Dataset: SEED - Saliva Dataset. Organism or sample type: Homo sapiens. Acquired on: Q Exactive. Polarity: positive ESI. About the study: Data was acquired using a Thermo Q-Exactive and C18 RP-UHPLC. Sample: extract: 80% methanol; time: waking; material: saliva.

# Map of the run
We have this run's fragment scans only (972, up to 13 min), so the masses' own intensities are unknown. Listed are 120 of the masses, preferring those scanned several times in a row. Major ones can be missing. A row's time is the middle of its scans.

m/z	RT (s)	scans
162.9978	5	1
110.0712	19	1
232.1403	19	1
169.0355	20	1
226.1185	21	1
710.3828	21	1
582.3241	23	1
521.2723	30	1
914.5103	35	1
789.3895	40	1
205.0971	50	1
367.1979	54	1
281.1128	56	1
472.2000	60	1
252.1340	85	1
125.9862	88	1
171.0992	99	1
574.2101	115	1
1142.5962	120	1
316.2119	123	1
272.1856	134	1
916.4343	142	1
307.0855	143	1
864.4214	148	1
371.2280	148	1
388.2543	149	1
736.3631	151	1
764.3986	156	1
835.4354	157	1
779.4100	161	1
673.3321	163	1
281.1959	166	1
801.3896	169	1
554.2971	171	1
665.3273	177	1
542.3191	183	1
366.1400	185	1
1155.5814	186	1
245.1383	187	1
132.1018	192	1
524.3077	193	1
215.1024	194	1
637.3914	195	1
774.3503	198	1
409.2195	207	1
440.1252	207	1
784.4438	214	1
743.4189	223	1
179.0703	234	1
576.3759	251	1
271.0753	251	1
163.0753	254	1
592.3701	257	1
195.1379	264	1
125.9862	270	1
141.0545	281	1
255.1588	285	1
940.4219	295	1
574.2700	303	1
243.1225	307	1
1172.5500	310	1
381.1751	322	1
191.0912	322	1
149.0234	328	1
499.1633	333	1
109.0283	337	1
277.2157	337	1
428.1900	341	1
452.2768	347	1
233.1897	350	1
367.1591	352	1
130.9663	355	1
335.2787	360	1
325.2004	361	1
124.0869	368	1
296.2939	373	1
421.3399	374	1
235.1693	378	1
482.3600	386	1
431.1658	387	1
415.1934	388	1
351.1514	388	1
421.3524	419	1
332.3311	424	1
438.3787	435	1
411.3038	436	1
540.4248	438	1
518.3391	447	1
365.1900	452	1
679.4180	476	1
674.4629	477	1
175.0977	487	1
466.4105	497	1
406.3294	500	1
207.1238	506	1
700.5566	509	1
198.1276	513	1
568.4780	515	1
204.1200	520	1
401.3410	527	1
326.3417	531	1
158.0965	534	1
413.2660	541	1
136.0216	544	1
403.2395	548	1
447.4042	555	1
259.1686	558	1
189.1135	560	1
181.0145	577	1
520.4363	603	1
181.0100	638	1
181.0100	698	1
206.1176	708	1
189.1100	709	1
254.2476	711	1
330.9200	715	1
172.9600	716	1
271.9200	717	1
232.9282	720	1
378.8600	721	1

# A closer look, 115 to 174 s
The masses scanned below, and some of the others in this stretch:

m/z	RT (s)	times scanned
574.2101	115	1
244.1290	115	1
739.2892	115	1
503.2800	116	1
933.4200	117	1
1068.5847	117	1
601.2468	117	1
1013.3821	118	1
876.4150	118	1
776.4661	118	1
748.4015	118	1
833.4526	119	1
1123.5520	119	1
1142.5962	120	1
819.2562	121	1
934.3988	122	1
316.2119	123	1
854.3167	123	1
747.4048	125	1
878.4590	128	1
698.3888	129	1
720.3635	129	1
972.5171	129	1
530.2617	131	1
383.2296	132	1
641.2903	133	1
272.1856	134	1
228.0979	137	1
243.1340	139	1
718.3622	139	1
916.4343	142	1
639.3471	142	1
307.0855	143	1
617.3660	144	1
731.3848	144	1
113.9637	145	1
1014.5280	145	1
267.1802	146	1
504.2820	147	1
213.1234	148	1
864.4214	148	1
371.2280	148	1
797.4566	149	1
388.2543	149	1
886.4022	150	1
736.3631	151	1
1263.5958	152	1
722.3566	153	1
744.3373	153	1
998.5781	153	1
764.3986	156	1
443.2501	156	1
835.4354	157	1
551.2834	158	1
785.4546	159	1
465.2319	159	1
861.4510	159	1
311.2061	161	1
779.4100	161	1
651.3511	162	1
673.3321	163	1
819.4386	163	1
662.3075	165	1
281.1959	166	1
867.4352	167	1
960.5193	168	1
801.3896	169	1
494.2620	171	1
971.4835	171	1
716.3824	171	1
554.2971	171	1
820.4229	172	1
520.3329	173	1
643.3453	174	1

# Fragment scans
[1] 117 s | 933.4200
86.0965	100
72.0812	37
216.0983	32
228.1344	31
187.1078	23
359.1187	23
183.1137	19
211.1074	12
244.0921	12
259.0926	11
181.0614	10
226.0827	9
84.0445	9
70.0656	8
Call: Fragments with one fitting formula: 86.0965 C5H12N+, 84.0445 C4H6NO+, 72.0812 C4H10N+, 70.0656 C4H8N+.

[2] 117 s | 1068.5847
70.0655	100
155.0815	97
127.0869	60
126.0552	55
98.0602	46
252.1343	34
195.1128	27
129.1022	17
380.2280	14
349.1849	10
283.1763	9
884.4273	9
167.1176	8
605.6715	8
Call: Fragments with one fitting formula: 155.0815 C7H11N2O2+, 129.1022 C6H13N2O+, 127.0869 C6H11N2O+, 126.0552 C6H8NO2+, 98.0602 C5H8NO+, 70.0655 C4H8N+.

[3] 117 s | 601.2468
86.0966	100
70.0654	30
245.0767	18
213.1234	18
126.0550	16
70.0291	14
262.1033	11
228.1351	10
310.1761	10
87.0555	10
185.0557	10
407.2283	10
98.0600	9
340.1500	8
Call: C24H37N6O12+; most likely C24H36N6O12 as [M+H]+. No structure assigned.
Chance of each structure for C24H36N6O12 [M+H]+: CC(C)CC(NC(=O)C(CC(=O)O)NC(=O)C1CCC(=O)N1)C(=O)NC(CC(N)=O)C(=O)NC(CCC(=O)O)C(=O)O (in silico) 0.16; something else 0.84
Peaks: 340.1500 C15H22N3O6+; 310.1761 C15H24N3O4+; 262.1033 C9H16N3O6+; 245.0767 C9H13N2O6+; 228.1351 C10H18N3O3+; 213.1234 C10H17N2O3+; 185.0557 C7H9N2O4+; 126.0550 C6H8NO2+; 98.0600 C5H8NO+; 87.0555 C3H7N2O+; 86.0966 C5H12N+; 70.0654 C4H8N+; 70.0291 C3H4NO+

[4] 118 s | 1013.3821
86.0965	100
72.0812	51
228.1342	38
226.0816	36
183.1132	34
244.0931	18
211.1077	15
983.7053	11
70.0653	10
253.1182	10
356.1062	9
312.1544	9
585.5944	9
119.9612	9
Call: Fragments with one fitting formula: 86.0965 C5H12N+, 72.0812 C4H10N+, 70.0653 C4H8N+.

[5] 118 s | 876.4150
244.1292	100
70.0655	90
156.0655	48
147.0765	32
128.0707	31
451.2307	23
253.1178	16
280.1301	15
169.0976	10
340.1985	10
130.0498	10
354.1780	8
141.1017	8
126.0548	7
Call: Fragments with one fitting formula: 169.0976 C8H13N2O2+, 156.0655 C7H10NO3+, 147.0765 C5H11N2O3+, 130.0498 C5H8NO3+, 128.0707 C6H10NO2+, 126.0548 C6H8NO2+, 70.0655 C4H8N+.

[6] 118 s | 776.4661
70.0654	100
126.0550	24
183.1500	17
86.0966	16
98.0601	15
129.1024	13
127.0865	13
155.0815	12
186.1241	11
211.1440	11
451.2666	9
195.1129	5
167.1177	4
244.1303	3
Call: Fragments with one fitting formula: 155.0815 C7H11N2O2+, 129.1024 C6H13N2O+, 127.0865 C6H11N2O+, 126.0550 C6H8NO2+, 98.0601 C5H8NO+, 86.0966 C5H12N+, 70.0654 C4H8N+.

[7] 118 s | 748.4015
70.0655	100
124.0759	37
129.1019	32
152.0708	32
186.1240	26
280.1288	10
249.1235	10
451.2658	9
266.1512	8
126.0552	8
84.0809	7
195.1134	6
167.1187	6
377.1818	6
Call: Fragments with one fitting formula: 152.0708 C8H10NO2+, 129.1019 C6H13N2O+, 126.0552 C6H8NO2+, 124.0759 C7H10NO+, 84.0809 C5H10N+, 70.0655 C4H8N+.

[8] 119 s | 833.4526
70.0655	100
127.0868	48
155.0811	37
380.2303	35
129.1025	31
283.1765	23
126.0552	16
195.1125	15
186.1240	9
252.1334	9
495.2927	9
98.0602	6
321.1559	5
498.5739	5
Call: Fragments with one fitting formula: 129.1025 C6H13N2O+, 127.0868 C6H11N2O+, 126.0552 C6H8NO2+, 98.0602 C5H8NO+, 70.0655 C4H8N+.

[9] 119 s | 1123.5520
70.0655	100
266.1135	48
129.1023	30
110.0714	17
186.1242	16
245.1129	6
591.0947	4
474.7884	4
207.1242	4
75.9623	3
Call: Fragments with one fitting formula: 129.1023 C6H13N2O+, 110.0714 C5H8N3+, 70.0655 C4H8N+.

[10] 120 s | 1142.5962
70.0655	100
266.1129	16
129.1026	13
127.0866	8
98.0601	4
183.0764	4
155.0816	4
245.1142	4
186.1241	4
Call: Fragments with one fitting formula: 129.1026 C6H13N2O+, 127.0866 C6H11N2O+, 70.0655 C4H8N+.

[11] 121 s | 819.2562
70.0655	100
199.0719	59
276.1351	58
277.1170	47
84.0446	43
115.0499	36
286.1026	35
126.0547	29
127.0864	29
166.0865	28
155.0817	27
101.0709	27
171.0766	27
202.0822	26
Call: Fragments with one fitting formula: 171.0766 C7H11N2O3+, 166.0865 C9H12NO2+, 155.0817 C7H11N2O2+, 127.0864 C6H11N2O+, 126.0547 C6H8NO2+, 115.0499 C4H7N2O2+, 101.0709 C4H9N2O+, 84.0446 C4H6NO+, 70.0655 C4H8N+.

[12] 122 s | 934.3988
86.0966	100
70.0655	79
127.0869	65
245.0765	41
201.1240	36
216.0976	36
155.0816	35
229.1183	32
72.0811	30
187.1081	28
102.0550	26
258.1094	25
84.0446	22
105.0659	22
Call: Fragments with one fitting formula: 155.0816 C7H11N2O2+, 127.0869 C6H11N2O+, 105.0659 C3H9N2O2+, 102.0550 C4H8NO2+, 86.0966 C5H12N+, 84.0446 C4H6NO+, 72.0811 C4H10N+, 70.0655 C4H8N+.

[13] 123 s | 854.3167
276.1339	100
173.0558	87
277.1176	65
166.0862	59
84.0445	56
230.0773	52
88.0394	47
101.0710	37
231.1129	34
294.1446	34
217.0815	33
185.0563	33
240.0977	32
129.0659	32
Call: Ion formula probably C34H48N9O17+.
Peaks: 294.1446 C14H20N3O4+; 277.1176 C14H17N2O4+; 276.1339 C14H18N3O3+; 240.0977 C10H14N3O4+; 231.1129 C13H15N2O2+; 230.0773 C8H12N3O5+; 217.0815 C8H13N2O5+; 173.0558 C6H9N2O4+; 166.0862 C9H12NO2+; 129.0659 C5H9N2O2+; 101.0710 C4H9N2O+; 88.0394 C3H6NO2+; 84.0445 C4H6NO+

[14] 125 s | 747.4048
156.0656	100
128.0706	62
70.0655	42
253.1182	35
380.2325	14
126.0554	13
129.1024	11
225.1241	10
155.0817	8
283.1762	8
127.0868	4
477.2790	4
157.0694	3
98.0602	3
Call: Fragments with one fitting formula: 156.0656 C7H10NO3+, 155.0817 C7H11N2O2+, 129.1024 C6H13N2O+, 128.0706 C6H10NO2+, 126.0554 C6H8NO2+, 70.0655 C4H8N+.

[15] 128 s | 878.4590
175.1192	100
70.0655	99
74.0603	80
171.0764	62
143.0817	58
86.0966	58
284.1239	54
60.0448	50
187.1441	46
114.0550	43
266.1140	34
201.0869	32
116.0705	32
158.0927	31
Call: Fragments with one fitting formula: 171.0764 C7H11N2O3+, 158.0927 C6H12N3O2+, 143.0817 C6H11N2O2+, 116.0705 C5H10NO2+, 114.0550 C5H8NO2+, 86.0966 C5H12N+, 74.0603 C3H8NO+, 70.0655 C4H8N+, 60.0448 C2H6NO+.

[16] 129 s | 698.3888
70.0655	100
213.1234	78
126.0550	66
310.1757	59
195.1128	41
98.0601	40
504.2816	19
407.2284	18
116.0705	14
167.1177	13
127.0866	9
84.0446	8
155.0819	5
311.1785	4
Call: [M+H]+ of C35H51N7O8; a weak lead is O=C(O)C1CCCN1C(=O)C1CCCN1C(=O)C1CCCN1C(=O)C1CCCN1C(=O)C1CCCN1C(=O)C1CCCN1C(=O)C1CCCN1 or something close to it. Likely class: Carboxylic acids and derivatives.
Chance of each structure for C35H51N7O8 [M+H]+: O=C(O)C1CCCN1C(=O)C1CCCN1C(=O)C1CCCN1C(=O)C1CCCN1C(=O)C1CCCN1C(=O)C1CCCN1C(=O)C1CCCN1 0.42; something else 0.58
Peaks: 504.2816 C25H38N5O6+; 407.2284 C20H31N4O5+; 310.1757 C15H24N3O4+; 213.1234 C10H17N2O3+; 195.1128 C10H15N2O2+; 167.1177 C9H15N2O+; 155.0819 C7H11N2O2+; 127.0866 C6H11N2O+; 126.0550 C6H8NO2+; 116.0705 C5H10NO2+; 98.0601 C5H8NO+; 84.0446 C4H6NO+; 70.0655 C4H8N+

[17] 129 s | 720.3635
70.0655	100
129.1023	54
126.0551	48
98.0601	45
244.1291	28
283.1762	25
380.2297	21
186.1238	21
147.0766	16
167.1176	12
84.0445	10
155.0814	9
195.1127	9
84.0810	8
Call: Fragments with one fitting formula: 167.1176 C9H15N2O+, 155.0814 C7H11N2O2+, 147.0766 C5H11N2O3+, 129.1023 C6H13N2O+, 126.0551 C6H8NO2+, 98.0601 C5H8NO+, 84.0810 C5H10N+, 84.0445 C4H6NO+, 70.0655 C4H8N+.

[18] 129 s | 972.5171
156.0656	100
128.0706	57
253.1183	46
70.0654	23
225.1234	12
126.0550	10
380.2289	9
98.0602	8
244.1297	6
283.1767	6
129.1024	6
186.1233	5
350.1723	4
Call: Fragments with one fitting formula: 156.0656 C7H10NO3+, 129.1024 C6H13N2O+, 128.0706 C6H10NO2+, 126.0550 C6H8NO2+, 98.0602 C5H8NO+, 70.0654 C4H8N+.

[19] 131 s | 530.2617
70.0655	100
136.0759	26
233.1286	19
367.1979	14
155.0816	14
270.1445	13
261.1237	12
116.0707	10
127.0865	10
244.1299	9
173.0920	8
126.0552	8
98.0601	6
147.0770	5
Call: C26H36N5O7+; most likely C26H35N5O7 as [M+H]+. No structure assigned. Likely class: Polypeptides.
Chance of each structure for C26H35N5O7 [M+H]+: NC(Cc1ccc(O)cc1)C(=O)N1CCCC1C(=O)N1CCCC1C(=O)NCC(=O)N1CCCC1C(=O)O (in silico) 0.19; something else 0.81
Peaks: 367.1979 C17H27N4O5+; 270.1445 C12H20N3O4+; 261.1237 C14H17N2O3+; 244.1299 C10H18N3O4+; 233.1286 C13H17N2O2+; 173.0920 C7H13N2O3+; 155.0816 C7H11N2O2+; 147.0770 C5H11N2O3+; 136.0759 C8H10NO+; 127.0865 C6H11N2O+; 126.0552 C6H8NO2+; 116.0707 C5H10NO2+; 98.0601 C5H8NO+; 70.0655 C4H8N+

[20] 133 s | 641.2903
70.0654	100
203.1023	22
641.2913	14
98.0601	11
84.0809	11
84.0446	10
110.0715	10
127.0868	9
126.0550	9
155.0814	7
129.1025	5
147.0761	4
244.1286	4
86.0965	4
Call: Fragments with one fitting formula: 155.0814 C7H11N2O2+, 127.0868 C6H11N2O+, 126.0550 C6H8NO2+, 110.0715 C5H8N3+, 98.0601 C5H8NO+, 84.0809 C5H10N+, 84.0446 C4H6NO+, 70.0654 C4H8N+.

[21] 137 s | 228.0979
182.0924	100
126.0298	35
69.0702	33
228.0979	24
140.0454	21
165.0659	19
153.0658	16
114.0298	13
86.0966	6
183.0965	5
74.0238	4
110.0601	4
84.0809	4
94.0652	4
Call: C9H14N3O4+; most likely C9H13N3O4 as [M+H]+. No structure assigned. Likely class: Carboxylic acids and derivatives.
Chance of each structure for C9H13N3O4 [M+H]+: CC(C)CC(N=C1NC(=O)C(=O)N1)C(=O)O (in silico) 0.14; something else 0.86
Peaks: 228.0979 C9H14N3O4+ (precursor); 182.0924 C8H12N3O2+; 165.0659 C8H9N2O2+; 153.0658 C7H9N2O2+; 140.0454 C5H6N3O2+; 126.0298 C4H4N3O2+; 114.0298 C3H4N3O2+; 110.0601 C6H8NO+; 86.0966 C5H12N+; 84.0809 C5H10N+; 74.0238 C2H4NO2+; 69.0702 C5H9+

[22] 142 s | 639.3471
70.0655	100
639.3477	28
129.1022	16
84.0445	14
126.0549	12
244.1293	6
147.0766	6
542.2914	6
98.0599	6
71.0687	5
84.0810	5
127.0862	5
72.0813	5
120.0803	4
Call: C31H48N6NaO7+; most likely C31H48N6O7 as [M+Na]+. No structure assigned. This ion alone may not settle the call.
Peaks: 639.3477 C31H48N6NaO7+ (precursor); 244.1293 C10H18N3O4+; 147.0766 C5H11N2O3+; 129.1022 C6H13N2O+; 127.0862 C6H11N2O+; 126.0549 C6H8NO2+; 120.0803 C8H10N+; 98.0599 C5H8NO+; 84.0810 C5H10N+; 84.0445 C4H6NO+; 72.0813 C4H10N+; 70.0655 C4H8N+

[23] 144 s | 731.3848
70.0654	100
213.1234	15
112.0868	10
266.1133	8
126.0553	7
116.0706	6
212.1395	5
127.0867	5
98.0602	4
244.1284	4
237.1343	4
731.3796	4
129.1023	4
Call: Fragments with one fitting formula: 126.0553 C6H8NO2+, 116.0706 C5H10NO2+, 112.0868 C5H10N3+, 70.0654 C4H8N+.

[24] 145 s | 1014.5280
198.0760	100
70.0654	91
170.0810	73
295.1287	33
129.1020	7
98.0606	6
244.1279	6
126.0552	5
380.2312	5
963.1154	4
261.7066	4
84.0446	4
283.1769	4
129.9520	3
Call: Fragments with one fitting formula: 170.0810 C8H12NO3+, 129.1020 C6H13N2O+, 126.0552 C6H8NO2+, 98.0606 C5H8NO+, 70.0654 C4H8N+.

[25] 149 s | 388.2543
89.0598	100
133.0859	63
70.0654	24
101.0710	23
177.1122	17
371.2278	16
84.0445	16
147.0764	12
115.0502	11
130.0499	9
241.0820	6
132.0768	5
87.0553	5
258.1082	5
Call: Ion formula C16H38NO9+; adduct and structure open. Likely class: Organooxygen compounds.
Peaks: 371.2278 C16H35O9+; 177.1122 C8H17O4+; 133.0859 C6H13O3+; 89.0598 C4H9O2+

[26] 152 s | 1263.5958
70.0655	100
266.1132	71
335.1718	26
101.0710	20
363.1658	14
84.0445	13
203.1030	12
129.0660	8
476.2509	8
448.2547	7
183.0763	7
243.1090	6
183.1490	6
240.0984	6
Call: Fragments with one fitting formula: 129.0660 C5H9N2O2+, 101.0710 C4H9N2O+, 84.0445 C4H6NO+, 70.0655 C4H8N+.

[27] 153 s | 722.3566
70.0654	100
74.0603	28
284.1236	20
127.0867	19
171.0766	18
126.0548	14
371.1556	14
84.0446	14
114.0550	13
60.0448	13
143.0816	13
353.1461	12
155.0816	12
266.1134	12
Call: C29H52N7O14+; most likely C29H51N7O14 as [M+H]+. No structure assigned. Likely class: Carboxylic acids and derivatives. A better scan would help confirm this.
Peaks: 353.1461 C15H21N4O6+; 284.1236 C12H18N3O5+; 266.1134 C12H16N3O4+; 171.0766 C7H11N2O3+; 155.0816 C7H11N2O2+; 143.0816 C6H11N2O2+; 127.0867 C6H11N2O+; 126.0548 C6H8NO2+; 114.0550 C5H8NO2+; 84.0446 C4H6NO+; 74.0603 C3H8NO+; 70.0654 C4H8N+; 60.0448 C2H6NO+

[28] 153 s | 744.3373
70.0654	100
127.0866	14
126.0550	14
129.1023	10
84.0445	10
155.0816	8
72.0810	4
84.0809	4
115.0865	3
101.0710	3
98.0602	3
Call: Elutes with scan 27, and together they fit one molecule, C29H51N7O14, as [M+H]+ there and [M+Na]+ here. That would make the ion C29H51N7NaO14+.
Peaks: 155.0816 C7H11N2O2+; 129.1023 C6H13N2O+; 127.0866 C6H11N2O+; 126.0550 C6H8NO2+; 84.0445 C4H6NO+; 70.0654 C4H8N+

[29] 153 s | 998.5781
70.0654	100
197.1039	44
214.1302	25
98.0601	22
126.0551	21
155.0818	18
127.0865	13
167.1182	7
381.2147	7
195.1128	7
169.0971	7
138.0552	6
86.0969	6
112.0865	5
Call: Fragments with one fitting formula: 169.0971 C8H13N2O2+, 167.1182 C9H15N2O+, 155.0818 C7H11N2O2+, 138.0552 C7H8NO2+, 127.0865 C6H11N2O+, 126.0551 C6H8NO2+, 98.0601 C5H8NO+, 86.0969 C5H12N+, 70.0654 C4H8N+.

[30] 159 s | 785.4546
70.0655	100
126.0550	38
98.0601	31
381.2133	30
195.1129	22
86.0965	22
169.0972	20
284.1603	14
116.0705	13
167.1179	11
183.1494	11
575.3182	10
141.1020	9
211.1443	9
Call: C39H61N8O9+; most likely C39H60N8O9 as [M+H]+. No structure assigned. Likely class: Polypeptides.
Peaks: 575.3182 C28H43N6O7+; 284.1603 C13H22N3O4+; 211.1443 C11H19N2O2+; 195.1129 C10H15N2O2+; 183.1494 C10H19N2O+; 169.0972 C8H13N2O2+; 167.1179 C9H15N2O+; 141.1020 C7H13N2O+; 126.0550 C6H8NO2+; 116.0705 C5H10NO2+; 98.0601 C5H8NO+; 86.0965 C5H12N+; 70.0655 C4H8N+

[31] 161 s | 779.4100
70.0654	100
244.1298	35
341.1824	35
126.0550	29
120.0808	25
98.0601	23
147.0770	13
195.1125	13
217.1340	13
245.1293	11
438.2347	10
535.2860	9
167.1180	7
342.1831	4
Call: Fragments with one fitting formula: 167.1180 C9H15N2O+, 147.0770 C5H11N2O3+, 126.0550 C6H8NO2+, 120.0808 C8H10N+, 98.0601 C5H8NO+, 70.0654 C4H8N+.

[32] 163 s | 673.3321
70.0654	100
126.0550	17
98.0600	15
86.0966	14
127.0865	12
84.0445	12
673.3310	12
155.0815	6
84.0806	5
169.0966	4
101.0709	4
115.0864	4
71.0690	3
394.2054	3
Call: C34H46N6NaO7+; most likely C34H46N6O7 as [M+Na]+. No structure assigned. Likely class: Polypeptides. This ion alone may not settle the call.
Peaks: 673.3310 C34H46N6NaO7+ (precursor); 169.0966 C8H13N2O2+; 155.0815 C7H11N2O2+; 127.0865 C6H11N2O+; 126.0550 C6H8NO2+; 101.0709 C4H9N2O+; 98.0600 C5H8NO+; 86.0966 C5H12N+; 84.0806 C5H10N+; 84.0445 C4H6NO+; 70.0654 C4H8N+

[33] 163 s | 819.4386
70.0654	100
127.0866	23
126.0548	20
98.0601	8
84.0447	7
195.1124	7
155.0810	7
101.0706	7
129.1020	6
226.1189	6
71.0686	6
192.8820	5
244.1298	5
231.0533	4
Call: Fragments with one fitting formula: 129.1020 C6H13N2O+, 127.0866 C6H11N2O+, 126.0548 C6H8NO2+, 101.0706 C4H9N2O+, 98.0601 C5H8NO+, 84.0447 C4H6NO+, 70.0654 C4H8N+.

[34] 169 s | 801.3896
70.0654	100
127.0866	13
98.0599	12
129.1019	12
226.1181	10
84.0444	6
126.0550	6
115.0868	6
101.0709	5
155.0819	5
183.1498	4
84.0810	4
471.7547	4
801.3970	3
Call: Fragments with one fitting formula: 129.1019 C6H13N2O+, 127.0866 C6H11N2O+, 126.0550 C6H8NO2+, 115.0868 C5H11N2O+, 101.0709 C4H9N2O+, 98.0599 C5H8NO+, 84.0444 C4H6NO+, 70.0654 C4H8N+.

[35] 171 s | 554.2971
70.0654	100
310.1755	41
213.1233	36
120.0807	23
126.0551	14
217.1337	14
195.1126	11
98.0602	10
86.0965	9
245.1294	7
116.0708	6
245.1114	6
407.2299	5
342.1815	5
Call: [M+H]+ of C29H39N5O6; a weak lead is NC(Cc1ccccc1)C(=O)N1CCCC1C(=O)N1CCCC1C(=O)N1CCCC1C(=O)N1CCCC1C(=O)O or something close to it. Likely class: Polypeptides.
Peaks: 407.2299 C20H31N4O5+; 342.1815 C19H24N3O3+; 310.1755 C15H24N3O4+; 245.1294 C14H17N2O2+; 217.1337 C13H17N2O+; 213.1233 C10H17N2O3+; 195.1126 C10H15N2O2+; 126.0551 C6H8NO2+; 120.0807 C8H10N+; 116.0708 C5H10NO2+; 98.0602 C5H8NO+; 86.0965 C5H12N+; 70.0654 C4H8N+

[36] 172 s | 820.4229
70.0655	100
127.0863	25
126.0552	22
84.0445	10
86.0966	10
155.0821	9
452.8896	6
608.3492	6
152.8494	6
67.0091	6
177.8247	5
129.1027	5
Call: Fragments with one fitting formula: 155.0821 C7H11N2O2+, 129.1027 C6H13N2O+, 126.0552 C6H8NO2+, 86.0966 C5H12N+, 84.0445 C4H6NO+, 70.0655 C4H8N+.

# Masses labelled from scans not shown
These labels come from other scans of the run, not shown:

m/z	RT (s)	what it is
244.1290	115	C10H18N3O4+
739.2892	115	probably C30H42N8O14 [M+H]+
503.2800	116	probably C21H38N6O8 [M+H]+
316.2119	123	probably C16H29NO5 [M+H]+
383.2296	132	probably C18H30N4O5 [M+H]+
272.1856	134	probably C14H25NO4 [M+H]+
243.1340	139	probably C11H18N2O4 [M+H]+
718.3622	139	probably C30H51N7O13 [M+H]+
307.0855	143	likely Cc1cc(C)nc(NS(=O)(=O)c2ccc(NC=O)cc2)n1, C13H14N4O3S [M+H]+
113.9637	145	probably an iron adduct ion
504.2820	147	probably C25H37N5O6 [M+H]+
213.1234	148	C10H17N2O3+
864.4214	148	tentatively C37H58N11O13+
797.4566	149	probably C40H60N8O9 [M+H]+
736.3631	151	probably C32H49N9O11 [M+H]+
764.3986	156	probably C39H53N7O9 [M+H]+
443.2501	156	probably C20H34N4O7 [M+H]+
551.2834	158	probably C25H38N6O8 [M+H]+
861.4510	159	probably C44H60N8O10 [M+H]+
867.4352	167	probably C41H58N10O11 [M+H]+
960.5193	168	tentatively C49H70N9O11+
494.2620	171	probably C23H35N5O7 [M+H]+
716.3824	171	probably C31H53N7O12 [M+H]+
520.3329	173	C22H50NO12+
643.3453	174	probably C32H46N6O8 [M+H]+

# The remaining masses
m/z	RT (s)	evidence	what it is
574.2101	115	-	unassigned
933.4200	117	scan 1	unassigned
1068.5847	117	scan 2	unassigned
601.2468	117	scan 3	probably C24H36N6O12 [M+H]+
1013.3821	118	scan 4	unassigned
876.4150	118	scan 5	unassigned
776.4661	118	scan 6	unassigned
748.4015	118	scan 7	unassigned
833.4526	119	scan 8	unassigned
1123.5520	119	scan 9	unassigned
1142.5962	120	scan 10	unassigned
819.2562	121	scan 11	unassigned
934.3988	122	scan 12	unassigned
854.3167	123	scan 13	tentatively C34H48N9O17+
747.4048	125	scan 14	unassigned
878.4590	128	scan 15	unassigned
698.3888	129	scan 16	tentatively O=C(O)C1CCCN1C(=O)C1CCCN1C(=O)C1CCCN1C(=O)C1CCCN1C(=O)C1CCCN1C(=O)C1CCCN1C(=O)C1CCCN1 or an isomer, C35H51N7O8 [M+H]+
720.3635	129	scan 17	unassigned
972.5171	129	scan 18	unassigned
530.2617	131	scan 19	probably C26H35N5O7 [M+H]+
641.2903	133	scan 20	unassigned
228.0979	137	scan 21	probably C9H13N3O4 [M+H]+
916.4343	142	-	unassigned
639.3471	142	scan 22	probably C31H48N6O7 [M+Na]+
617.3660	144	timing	probably [M+H]+ of the molecule that gives 639.3471 (C31H48N6O7)
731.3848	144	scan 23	unassigned
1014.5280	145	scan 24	unassigned
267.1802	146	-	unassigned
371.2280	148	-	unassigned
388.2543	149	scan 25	C16H38NO9+
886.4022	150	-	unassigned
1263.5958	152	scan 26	unassigned
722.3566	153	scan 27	probably C29H51N7O14 [M+H]+
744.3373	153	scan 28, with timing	probably [M+Na]+ of the molecule that gives 722.3566 (C29H51N7O14)
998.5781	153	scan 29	unassigned
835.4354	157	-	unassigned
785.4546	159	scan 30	probably C39H60N8O9 [M+H]+
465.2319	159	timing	probably [M+Na]+ of the molecule that gives 443.2501 (C20H34N4O7)
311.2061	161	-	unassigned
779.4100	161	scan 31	unassigned
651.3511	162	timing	probably [M+H]+ of the molecule that gives 673.3321 (C34H46N6O7)
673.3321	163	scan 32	probably C34H46N6O7 [M+Na]+
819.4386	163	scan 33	unassigned
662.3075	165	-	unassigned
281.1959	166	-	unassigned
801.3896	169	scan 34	unassigned
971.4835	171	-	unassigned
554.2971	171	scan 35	tentatively NC(Cc1ccccc1)C(=O)N1CCCC1C(=O)N1CCCC1C(=O)N1CCCC1C(=O)N1CCCC1C(=O)O or an isomer, C29H39N5O6 [M+H]+
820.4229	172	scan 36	unassigned

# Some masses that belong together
- At 142 s, 2 masses probably come from one molecule, C31H48N6O7: 639.3471 [M+Na]+ and 617.3660 [M+H]+.
- At 153 s, 2 masses probably come from one molecule, C29H51N7O14: 722.3566 [M+H]+ and 744.3373 [M+Na]+.
- At 156 s, 2 masses probably come from one molecule, C20H34N4O7: 443.2501 [M+H]+ and 465.2319 [M+Na]+.
- At 163 s, 2 masses probably come from one molecule, C34H46N6O7: 673.3321 [M+Na]+ and 651.3511 [M+H]+.